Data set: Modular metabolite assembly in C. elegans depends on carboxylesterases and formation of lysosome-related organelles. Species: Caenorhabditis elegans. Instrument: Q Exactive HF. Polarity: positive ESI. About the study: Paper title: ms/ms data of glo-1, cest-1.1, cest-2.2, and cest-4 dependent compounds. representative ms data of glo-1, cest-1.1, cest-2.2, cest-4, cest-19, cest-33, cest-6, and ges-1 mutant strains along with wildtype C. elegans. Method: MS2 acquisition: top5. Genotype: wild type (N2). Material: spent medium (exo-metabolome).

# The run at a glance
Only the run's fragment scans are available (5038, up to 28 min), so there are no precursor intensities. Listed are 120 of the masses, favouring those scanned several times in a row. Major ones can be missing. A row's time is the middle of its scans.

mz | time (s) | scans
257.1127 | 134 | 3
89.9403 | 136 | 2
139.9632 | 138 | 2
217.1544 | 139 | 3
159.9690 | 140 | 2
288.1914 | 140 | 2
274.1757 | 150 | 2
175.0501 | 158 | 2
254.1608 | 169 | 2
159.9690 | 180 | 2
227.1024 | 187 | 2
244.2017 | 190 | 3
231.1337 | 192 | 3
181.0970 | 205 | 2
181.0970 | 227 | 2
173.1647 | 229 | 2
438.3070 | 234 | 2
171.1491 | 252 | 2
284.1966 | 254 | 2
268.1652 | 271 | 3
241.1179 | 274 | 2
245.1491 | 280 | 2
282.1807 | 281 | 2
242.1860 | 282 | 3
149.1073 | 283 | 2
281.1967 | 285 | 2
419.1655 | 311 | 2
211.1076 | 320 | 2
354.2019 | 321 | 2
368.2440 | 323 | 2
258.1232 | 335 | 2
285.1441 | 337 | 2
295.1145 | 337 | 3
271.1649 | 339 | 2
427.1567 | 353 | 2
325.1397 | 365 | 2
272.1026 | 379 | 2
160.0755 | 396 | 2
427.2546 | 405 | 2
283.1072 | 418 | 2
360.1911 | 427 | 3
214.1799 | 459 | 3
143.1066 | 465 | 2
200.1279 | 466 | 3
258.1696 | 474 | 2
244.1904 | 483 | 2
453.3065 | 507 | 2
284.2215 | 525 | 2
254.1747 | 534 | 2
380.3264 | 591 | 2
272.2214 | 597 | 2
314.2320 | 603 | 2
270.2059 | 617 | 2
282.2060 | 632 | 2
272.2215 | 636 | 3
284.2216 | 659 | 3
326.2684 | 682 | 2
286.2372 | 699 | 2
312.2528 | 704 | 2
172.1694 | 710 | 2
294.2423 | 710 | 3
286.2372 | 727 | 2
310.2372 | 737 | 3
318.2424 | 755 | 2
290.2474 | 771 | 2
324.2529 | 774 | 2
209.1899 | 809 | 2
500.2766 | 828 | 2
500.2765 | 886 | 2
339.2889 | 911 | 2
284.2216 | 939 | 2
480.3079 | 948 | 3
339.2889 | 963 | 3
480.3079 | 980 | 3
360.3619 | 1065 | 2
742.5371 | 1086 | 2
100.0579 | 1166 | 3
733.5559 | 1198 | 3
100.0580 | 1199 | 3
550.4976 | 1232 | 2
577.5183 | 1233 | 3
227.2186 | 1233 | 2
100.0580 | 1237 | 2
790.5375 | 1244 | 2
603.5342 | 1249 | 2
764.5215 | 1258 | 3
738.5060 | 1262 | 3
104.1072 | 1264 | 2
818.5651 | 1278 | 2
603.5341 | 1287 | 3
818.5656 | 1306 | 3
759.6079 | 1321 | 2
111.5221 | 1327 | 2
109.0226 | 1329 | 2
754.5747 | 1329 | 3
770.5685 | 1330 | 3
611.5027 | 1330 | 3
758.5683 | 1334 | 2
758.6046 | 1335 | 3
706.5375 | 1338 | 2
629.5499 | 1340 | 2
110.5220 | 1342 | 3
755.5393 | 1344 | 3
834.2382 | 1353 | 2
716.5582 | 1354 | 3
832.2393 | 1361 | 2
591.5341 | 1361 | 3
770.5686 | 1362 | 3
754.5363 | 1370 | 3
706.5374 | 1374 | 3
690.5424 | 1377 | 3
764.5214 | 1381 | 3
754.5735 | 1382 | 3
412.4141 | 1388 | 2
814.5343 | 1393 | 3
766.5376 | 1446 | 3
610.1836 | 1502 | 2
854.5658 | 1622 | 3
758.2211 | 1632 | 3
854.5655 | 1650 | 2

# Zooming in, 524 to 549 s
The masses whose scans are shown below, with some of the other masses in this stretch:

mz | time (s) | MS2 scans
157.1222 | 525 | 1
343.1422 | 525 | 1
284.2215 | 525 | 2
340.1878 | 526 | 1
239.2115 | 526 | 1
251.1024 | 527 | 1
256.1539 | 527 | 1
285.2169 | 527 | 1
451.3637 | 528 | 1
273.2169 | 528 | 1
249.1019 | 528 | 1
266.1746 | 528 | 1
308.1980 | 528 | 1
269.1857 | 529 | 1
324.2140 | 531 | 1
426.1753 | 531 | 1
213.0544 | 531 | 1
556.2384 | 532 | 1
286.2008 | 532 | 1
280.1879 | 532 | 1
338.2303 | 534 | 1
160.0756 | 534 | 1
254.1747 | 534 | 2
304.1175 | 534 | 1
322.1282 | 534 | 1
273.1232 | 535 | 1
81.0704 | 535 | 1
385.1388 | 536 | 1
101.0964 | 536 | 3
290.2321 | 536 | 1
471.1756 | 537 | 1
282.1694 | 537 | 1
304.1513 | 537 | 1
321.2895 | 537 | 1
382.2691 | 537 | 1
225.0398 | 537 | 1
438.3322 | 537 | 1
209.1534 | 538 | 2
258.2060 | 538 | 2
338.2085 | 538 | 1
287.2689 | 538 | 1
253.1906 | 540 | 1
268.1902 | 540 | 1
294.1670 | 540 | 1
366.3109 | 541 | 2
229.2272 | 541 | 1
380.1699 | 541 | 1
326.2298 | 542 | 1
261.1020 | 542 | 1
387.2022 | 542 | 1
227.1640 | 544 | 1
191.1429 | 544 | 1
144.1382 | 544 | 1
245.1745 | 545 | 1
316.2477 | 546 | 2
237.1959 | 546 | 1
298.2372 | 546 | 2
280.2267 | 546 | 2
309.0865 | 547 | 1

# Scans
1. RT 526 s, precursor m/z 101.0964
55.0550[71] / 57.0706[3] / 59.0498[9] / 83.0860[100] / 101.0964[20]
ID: C6H13O+; most likely C6H12O as [M+H]+. No structure assigned. Confidence 0.74.
Peak formulas, by exact mass:
  55.0550: C4H7+
  59.0498: C3H7O+
  83.0860: C6H11+
  101.0964: precursor

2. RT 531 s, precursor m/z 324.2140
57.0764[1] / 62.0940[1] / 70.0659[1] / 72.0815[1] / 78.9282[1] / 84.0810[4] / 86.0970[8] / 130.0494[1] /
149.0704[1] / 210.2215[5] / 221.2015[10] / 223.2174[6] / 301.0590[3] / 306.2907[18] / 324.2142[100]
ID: Composition C16H31NNaO4+; not identified further. Another ion of the same compound would help confirm this.

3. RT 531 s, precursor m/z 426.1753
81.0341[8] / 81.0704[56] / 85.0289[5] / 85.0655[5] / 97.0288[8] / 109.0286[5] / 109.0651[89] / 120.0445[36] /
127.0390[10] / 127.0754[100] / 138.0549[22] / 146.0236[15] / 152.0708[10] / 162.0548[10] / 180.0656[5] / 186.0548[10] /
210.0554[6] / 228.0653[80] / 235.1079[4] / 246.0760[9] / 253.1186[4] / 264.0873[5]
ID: Tentative composition C20H28NO9+. Confidence 0.83.
Peak formulas, by exact mass:
  81.0341: C5H5O+
  81.0704: C6H9+
  85.0289: C4H5O2+
  85.0655: C5H9O+
  97.0288: C5H5O2+
  109.0286: C6H5O2+
  109.0651: C7H9O+
  120.0445: C7H6NO+
  127.0390: C6H7O3+
  127.0754: C7H11O2+
  138.0549: C7H8NO2+
  152.0708: C8H10NO2+
  162.0548: C9H8NO2+
  180.0656: C9H10NO3+
  186.0548: C11H8NO2+
  210.0554: C13H8NO2+
  228.0653: C13H10NO3+
  246.0760: C13H12NO4+
  264.0873: C13H14NO5+

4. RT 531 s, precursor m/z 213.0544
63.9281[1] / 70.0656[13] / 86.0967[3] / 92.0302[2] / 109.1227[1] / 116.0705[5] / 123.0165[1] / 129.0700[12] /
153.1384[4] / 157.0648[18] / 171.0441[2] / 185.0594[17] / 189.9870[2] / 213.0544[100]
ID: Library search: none. No confident formula. Precursor loses CO to 185.0594, C2H2O to 171.0441. Low-mass fragments fit 157.0648 C11H9O+, 116.0705 C5H10NO2+, 70.0656 C4H8N+. Often a marker: 70.0656 (proline immonium); isomers are possible.

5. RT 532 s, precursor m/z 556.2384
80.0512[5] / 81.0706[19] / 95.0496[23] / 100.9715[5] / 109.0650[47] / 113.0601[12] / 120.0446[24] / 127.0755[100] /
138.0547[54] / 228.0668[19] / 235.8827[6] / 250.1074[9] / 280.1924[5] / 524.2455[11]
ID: Tentatively CC(CCC=CC(=O)OCC1OC(OC(=O)c2ccccc2N)C(O)C(O)C1O)OC1OC(C)C(O)CC1O or a related isomer (C26H37NO12, [M+H]+). Confidence 0.58.
Peak formulas, by exact mass:
  81.0706: C6H9+
  95.0496: C6H7O+
  109.0650: C7H9O+
  113.0601: C6H9O2+
  120.0446: C7H6NO+
  127.0755: C7H11O2+
  138.0547: C7H8NO2+
  228.0668: C13H10NO3+
  250.1074: C13H16NO4+
  280.1924: C16H26NO3+

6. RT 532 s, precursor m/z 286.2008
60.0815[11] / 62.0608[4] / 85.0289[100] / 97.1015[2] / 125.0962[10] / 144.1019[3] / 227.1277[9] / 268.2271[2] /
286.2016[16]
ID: Composition C15H28NO4+; not identified further. Confidence 1.00. Class: Fatty Acyls.
Peak formulas, by exact mass:
  60.0815: C3H10N+
  62.0608: C2H8NO+
  85.0289: C4H5O2+
  125.0962: C8H13O+
  227.1277: C12H19O4+
  286.2016: precursor

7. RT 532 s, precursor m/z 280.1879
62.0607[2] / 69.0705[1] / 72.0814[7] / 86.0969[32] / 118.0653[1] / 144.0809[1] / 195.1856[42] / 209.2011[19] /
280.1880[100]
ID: Composition C14H27NNaO3+; not identified further. Another ion of the same compound would help confirm this.

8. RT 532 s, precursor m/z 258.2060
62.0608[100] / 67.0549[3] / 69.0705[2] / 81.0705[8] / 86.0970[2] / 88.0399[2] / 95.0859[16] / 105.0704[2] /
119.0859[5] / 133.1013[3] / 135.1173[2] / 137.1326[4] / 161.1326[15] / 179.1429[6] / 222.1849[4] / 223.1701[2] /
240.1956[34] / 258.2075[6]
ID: C14H28NO3+; most likely C14H27NO3 as [M+H]+. No structure assigned. Confidence 0.95.
Structure candidates for C14H27NO3 [M+H]+, most likely first:
  CCC(=O)CCCCCCCCC(=O)NCCO (in silico) 15%
  CC(=O)CCCCCCCCCC(=O)NCCO (in silico) 4%
  none of these 81%
Peak formulas, by exact mass:
  62.0608: C2H8NO+
  81.0705: C6H9+
  95.0859: C7H11+
  119.0859: C9H11+
  161.1326: C12H17+
  179.1429: C12H19O+
  240.1956: C14H26NO2+
  258.2075: precursor

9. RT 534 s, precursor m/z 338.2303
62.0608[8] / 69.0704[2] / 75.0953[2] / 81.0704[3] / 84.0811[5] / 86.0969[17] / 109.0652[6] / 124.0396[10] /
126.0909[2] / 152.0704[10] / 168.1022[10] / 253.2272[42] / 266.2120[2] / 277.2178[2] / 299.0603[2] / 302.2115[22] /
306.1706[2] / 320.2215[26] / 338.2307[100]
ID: C17H33NNaO4+; most likely C17H33NO4 as [M+Na]+. No structure assigned. Another ion of the same compound would help confirm this. Confidence 0.74.
Peak formulas, by exact mass:
  62.0608: C2H8NO+
  69.0704: C5H9+
  81.0704: C6H9+
  84.0811: C5H10N+
  86.0969: C5H12N+
  109.0652: C7H9O+
  124.0396: C6H6NO2+
  126.0909: C7H12NO+
  152.0704: C8H10NO2+
  168.1022: C9H14NO2+
  266.2120: C16H28NO2+
  320.2215: C17H31NNaO3+
  338.2307: precursor

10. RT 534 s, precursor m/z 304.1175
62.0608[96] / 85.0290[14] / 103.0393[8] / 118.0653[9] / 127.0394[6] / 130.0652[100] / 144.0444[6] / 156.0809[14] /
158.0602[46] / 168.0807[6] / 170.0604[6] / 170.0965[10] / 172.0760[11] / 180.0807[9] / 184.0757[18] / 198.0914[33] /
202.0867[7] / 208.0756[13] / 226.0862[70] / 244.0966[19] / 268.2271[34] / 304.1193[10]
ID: Tentative composition C16H18NO5+. Confidence 0.63.
Peak formulas, by exact mass:
  62.0608: C2H8NO+
  85.0290: C4H5O2+
  103.0393: C4H7O3+
  118.0653: C8H8N+
  127.0394: C6H7O3+
  130.0652: C9H8N+
  144.0444: C9H6NO+
  156.0809: C11H10N+
  158.0602: C10H8NO+
  168.0807: C12H10N+
  170.0604: C11H8NO+
  170.0965: C12H12N+
  172.0760: C11H10NO+
  180.0807: C13H10N+
  184.0757: C12H10NO+
  198.0914: C13H12NO+
  202.0867: C12H12NO2+
  208.0756: C14H10NO+
  226.0862: C14H12NO2+
  244.0966: C14H14NO3+
  304.1193: precursor

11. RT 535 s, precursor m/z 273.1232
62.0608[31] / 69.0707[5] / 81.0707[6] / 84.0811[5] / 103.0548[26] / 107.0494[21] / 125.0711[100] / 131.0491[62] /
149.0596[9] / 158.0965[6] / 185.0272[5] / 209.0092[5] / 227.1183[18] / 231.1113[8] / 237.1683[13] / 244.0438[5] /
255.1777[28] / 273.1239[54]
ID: C15H17N2O3+; most likely C15H16N2O3 as [M+H]+. No structure assigned. Confidence 0.87.
Peak formulas, by exact mass:
  62.0608: C2H8NO+
  69.0707: C5H9+
  81.0707: C6H9+
  84.0811: C5H10N+
  103.0548: C8H7+
  107.0494: C7H7O+
  125.0711: C6H9N2O+
  131.0491: C9H7O+
  149.0596: C9H9O2+
  158.0965: C11H12N+
  227.1183: C14H15N2O+
  273.1239: precursor

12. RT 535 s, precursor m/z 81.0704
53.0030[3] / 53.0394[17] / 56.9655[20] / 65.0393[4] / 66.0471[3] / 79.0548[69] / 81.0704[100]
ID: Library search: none. No confident formula. Precursor loses C2H4 to 53.0394. Low-mass fragments fit 79.0548 C6H7+, 65.0393 C5H5+.

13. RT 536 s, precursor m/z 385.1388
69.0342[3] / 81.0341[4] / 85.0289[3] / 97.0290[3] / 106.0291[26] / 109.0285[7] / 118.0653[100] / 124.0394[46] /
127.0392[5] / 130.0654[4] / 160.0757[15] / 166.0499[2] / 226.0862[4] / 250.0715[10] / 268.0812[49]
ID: Tentatively O=C(OCC1OC(n2ccc3ccccc32)C(O)C(O)C1O)c1cccnc1 or a related isomer (C20H20N2O6, [M+H]+). Confidence 0.52.
Structure candidates for C20H20N2O6 [M+H]+, most likely first:
  O=C(OCC1OC(n2ccc3ccccc32)C(O)C(O)C1O)c1cccnc1 39%
  none of these 61%
Peak formulas, by exact mass:
  106.0291: C6H4NO+
  109.0285: C6H5O2+
  118.0653: C8H8N+
  124.0394: C6H6NO2+
  127.0392: C6H7O3+
  160.0757: C10H10NO+
  250.0715: C12H12NO5+

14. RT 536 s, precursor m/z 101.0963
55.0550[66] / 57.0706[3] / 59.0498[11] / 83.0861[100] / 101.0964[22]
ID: C6H13O+; most likely C6H12O as [M+H]+. No structure assigned. Confidence 0.74.
Peak formulas, by exact mass:
  55.0550: C4H7+
  59.0498: C3H7O+
  83.0861: C6H11+
  101.0964: precursor

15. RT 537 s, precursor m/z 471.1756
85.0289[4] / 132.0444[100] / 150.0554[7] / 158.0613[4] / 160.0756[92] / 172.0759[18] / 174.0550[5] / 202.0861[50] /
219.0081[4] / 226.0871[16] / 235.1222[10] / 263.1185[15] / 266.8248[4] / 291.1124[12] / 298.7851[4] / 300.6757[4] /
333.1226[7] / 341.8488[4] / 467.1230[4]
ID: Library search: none. No confident formula. Precursor loses C6H12O6 to 291.1124. Low-mass fragments fit 132.0444 C8H6NO+.

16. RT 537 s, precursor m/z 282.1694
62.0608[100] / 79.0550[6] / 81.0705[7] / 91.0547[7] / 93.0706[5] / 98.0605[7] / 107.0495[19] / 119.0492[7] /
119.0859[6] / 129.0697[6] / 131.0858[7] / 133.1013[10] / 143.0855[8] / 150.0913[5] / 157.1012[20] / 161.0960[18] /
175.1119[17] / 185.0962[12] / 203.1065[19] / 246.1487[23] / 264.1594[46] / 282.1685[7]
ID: Composition C15H24NO4+; not identified further. Confidence 1.00.
Peak formulas, by exact mass:
  62.0608: C2H8NO+
  79.0550: C6H7+
  81.0705: C6H9+
  91.0547: C7H7+
  93.0706: C7H9+
  98.0605: C5H8NO+
  107.0495: C7H7O+
  119.0492: C8H7O+
  119.0859: C9H11+
  129.0697: C10H9+
  131.0858: C10H11+
  133.1013: C10H13+
  143.0855: C11H11+
  150.0913: C9H12NO+
  157.1012: C12H13+
  161.0960: C11H13O+
  175.1119: C12H15O+
  185.0962: C13H13O+
  203.1065: C13H15O2+
  246.1487: C15H20NO2+
  264.1594: C15H22NO3+
  282.1685: precursor

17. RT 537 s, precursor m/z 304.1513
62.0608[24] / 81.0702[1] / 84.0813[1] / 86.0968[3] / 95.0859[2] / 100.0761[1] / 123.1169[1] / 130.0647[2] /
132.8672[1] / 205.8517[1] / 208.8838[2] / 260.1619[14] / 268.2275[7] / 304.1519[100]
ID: Tentative composition C15H23NNaO4+. Confidence 0.79.
Peak formulas, by exact mass:
  62.0608: C2H8NO+
  81.0702: C6H9+
  84.0813: C5H10N+
  86.0968: C5H12N+
  95.0859: C7H11+
  100.0761: C5H10NO+
  123.1169: C9H15+
  130.0647: C9H8N+
  260.1619: C14H23NNaO2+
  304.1519: precursor

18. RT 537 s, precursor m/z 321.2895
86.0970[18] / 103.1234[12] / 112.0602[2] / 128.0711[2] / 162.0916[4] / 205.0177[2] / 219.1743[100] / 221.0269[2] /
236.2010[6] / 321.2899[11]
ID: C20H37N2O+; most likely C20H36N2O as [M+H]+. No structure assigned. Confidence 0.89. Class: Benzene and substituted derivatives.
Structure candidates for C20H36N2O [M+H]+, most likely first:
  CC(C)(C)c1cc(CNCCCCCN)cc(C(C)(C)C)c1O (in silico) 9%
  CN(C)CCCNCc1cc(C(C)(C)C)c(O)c(C(C)(C)C)c1 (in silico) 6%
  none of these 85%
Peak formulas, by exact mass:
  86.0970: C5H12N+
  103.1234: C5H15N2+
  162.0916: C10H12NO+
  219.1743: C15H23O+
  236.2010: C15H26NO+
  321.2899: precursor

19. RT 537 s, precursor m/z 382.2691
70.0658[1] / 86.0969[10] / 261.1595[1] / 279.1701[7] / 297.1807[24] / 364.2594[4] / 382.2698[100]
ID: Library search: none. No confident formula. Precursor loses H2O to 364.2594. Low-mass fragments fit 86.0969 C5H12N+. Often a marker: 86.0969 (leucine or isoleucine immonium); isomers are possible.

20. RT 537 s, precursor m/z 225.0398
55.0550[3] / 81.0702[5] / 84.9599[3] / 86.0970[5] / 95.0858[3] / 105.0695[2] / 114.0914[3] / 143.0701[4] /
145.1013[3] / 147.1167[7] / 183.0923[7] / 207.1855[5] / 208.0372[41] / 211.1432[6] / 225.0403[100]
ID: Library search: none. No confident formula.

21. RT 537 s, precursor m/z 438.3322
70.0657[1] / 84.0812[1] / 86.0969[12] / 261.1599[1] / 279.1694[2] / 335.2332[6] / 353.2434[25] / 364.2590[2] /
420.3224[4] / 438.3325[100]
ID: Level 4: C24H43N3O4 | [M+H]+.
Peak formulas, by exact mass:
  86.0969: C5H12N+
  335.2332: C19H31N2O3+
  353.2434: C19H33N2O4+
  420.3224: C24H42N3O3+
  438.3325: precursor

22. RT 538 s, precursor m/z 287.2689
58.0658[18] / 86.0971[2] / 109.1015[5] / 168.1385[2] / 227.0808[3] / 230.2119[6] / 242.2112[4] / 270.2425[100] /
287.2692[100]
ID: C16H35N2O2+; most likely C16H34N2O2 as [M+H]+. No structure assigned.

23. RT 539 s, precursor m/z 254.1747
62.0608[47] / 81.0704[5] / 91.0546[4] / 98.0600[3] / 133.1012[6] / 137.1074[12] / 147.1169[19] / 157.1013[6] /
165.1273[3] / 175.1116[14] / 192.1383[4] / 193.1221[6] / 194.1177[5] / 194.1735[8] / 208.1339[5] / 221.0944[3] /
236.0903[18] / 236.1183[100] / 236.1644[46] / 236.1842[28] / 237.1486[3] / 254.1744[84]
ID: Tentative composition C14H24NO3+.

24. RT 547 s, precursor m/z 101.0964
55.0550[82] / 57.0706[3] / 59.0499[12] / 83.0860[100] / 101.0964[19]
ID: C6H13O+; most likely C6H12O as [M+H]+. No structure assigned. Confidence 0.74.
Peak formulas, by exact mass:
  55.0550: C4H7+
  59.0499: C3H7O+
  83.0860: C6H11+
  101.0964: precursor

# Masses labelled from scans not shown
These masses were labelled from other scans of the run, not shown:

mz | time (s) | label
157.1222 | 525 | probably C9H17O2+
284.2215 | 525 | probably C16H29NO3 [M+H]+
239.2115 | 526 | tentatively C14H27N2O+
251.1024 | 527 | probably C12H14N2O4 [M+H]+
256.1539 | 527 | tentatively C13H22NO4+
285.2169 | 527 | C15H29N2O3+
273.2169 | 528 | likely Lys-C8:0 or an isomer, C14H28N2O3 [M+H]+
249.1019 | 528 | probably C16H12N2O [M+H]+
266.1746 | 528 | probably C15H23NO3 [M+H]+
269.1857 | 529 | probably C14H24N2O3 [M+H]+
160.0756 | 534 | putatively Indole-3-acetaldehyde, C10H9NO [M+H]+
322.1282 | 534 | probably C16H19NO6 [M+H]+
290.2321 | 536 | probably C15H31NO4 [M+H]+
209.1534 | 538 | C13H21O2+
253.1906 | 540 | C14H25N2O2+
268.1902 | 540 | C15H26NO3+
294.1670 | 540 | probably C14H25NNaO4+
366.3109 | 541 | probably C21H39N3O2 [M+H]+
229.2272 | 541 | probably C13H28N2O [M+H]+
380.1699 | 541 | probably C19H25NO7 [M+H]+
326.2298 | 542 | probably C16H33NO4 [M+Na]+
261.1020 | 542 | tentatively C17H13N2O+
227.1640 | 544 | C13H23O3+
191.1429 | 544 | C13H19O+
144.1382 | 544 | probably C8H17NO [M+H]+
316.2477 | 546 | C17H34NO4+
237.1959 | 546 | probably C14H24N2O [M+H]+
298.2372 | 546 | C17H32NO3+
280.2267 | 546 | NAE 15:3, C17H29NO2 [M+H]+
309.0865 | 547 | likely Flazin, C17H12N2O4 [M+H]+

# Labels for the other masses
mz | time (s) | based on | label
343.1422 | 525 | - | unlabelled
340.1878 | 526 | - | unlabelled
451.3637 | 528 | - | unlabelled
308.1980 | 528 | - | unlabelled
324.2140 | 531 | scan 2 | probably C16H31NNaO4+
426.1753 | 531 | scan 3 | tentatively C20H28NO9+
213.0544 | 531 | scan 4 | unlabelled
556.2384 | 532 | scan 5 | tentatively CC(CCC=CC(=O)OCC1OC(OC(=O)c2ccccc2N)C(O)C(O)C1O)OC1OC(C)C(O)CC1O or an isomer, C26H37NO12 [M+H]+
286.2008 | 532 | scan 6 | C15H28NO4+
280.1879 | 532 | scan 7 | probably C14H27NNaO3+
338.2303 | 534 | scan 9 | probably C17H33NO4 [M+Na]+
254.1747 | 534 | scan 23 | tentatively C14H24NO3+
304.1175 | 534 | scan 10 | tentatively C16H18NO5+
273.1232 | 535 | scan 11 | probably C15H16N2O3 [M+H]+
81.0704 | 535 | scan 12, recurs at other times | unlabelled (perhaps background, or a peak's tail)
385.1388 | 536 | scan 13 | tentatively O=C(OCC1OC(n2ccc3ccccc32)C(O)C(O)C1O)c1cccnc1 or an isomer, C20H20N2O6 [M+H]+
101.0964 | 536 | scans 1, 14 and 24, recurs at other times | probably C6H12O [M+H]+ (perhaps background, or a peak's tail)
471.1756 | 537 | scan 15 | unlabelled
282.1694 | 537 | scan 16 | C15H24NO4+
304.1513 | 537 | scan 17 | tentatively C15H23NNaO4+
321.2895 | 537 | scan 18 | probably C20H36N2O [M+H]+
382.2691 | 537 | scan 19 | unlabelled
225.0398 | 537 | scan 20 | unlabelled
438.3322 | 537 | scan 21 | probably C24H43N3O4 [M+H]+
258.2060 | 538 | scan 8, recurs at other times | probably C14H27NO3 [M+H]+ (perhaps background, or a peak's tail)
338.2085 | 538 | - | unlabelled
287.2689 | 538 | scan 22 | probably C16H34N2O2 [M+H]+
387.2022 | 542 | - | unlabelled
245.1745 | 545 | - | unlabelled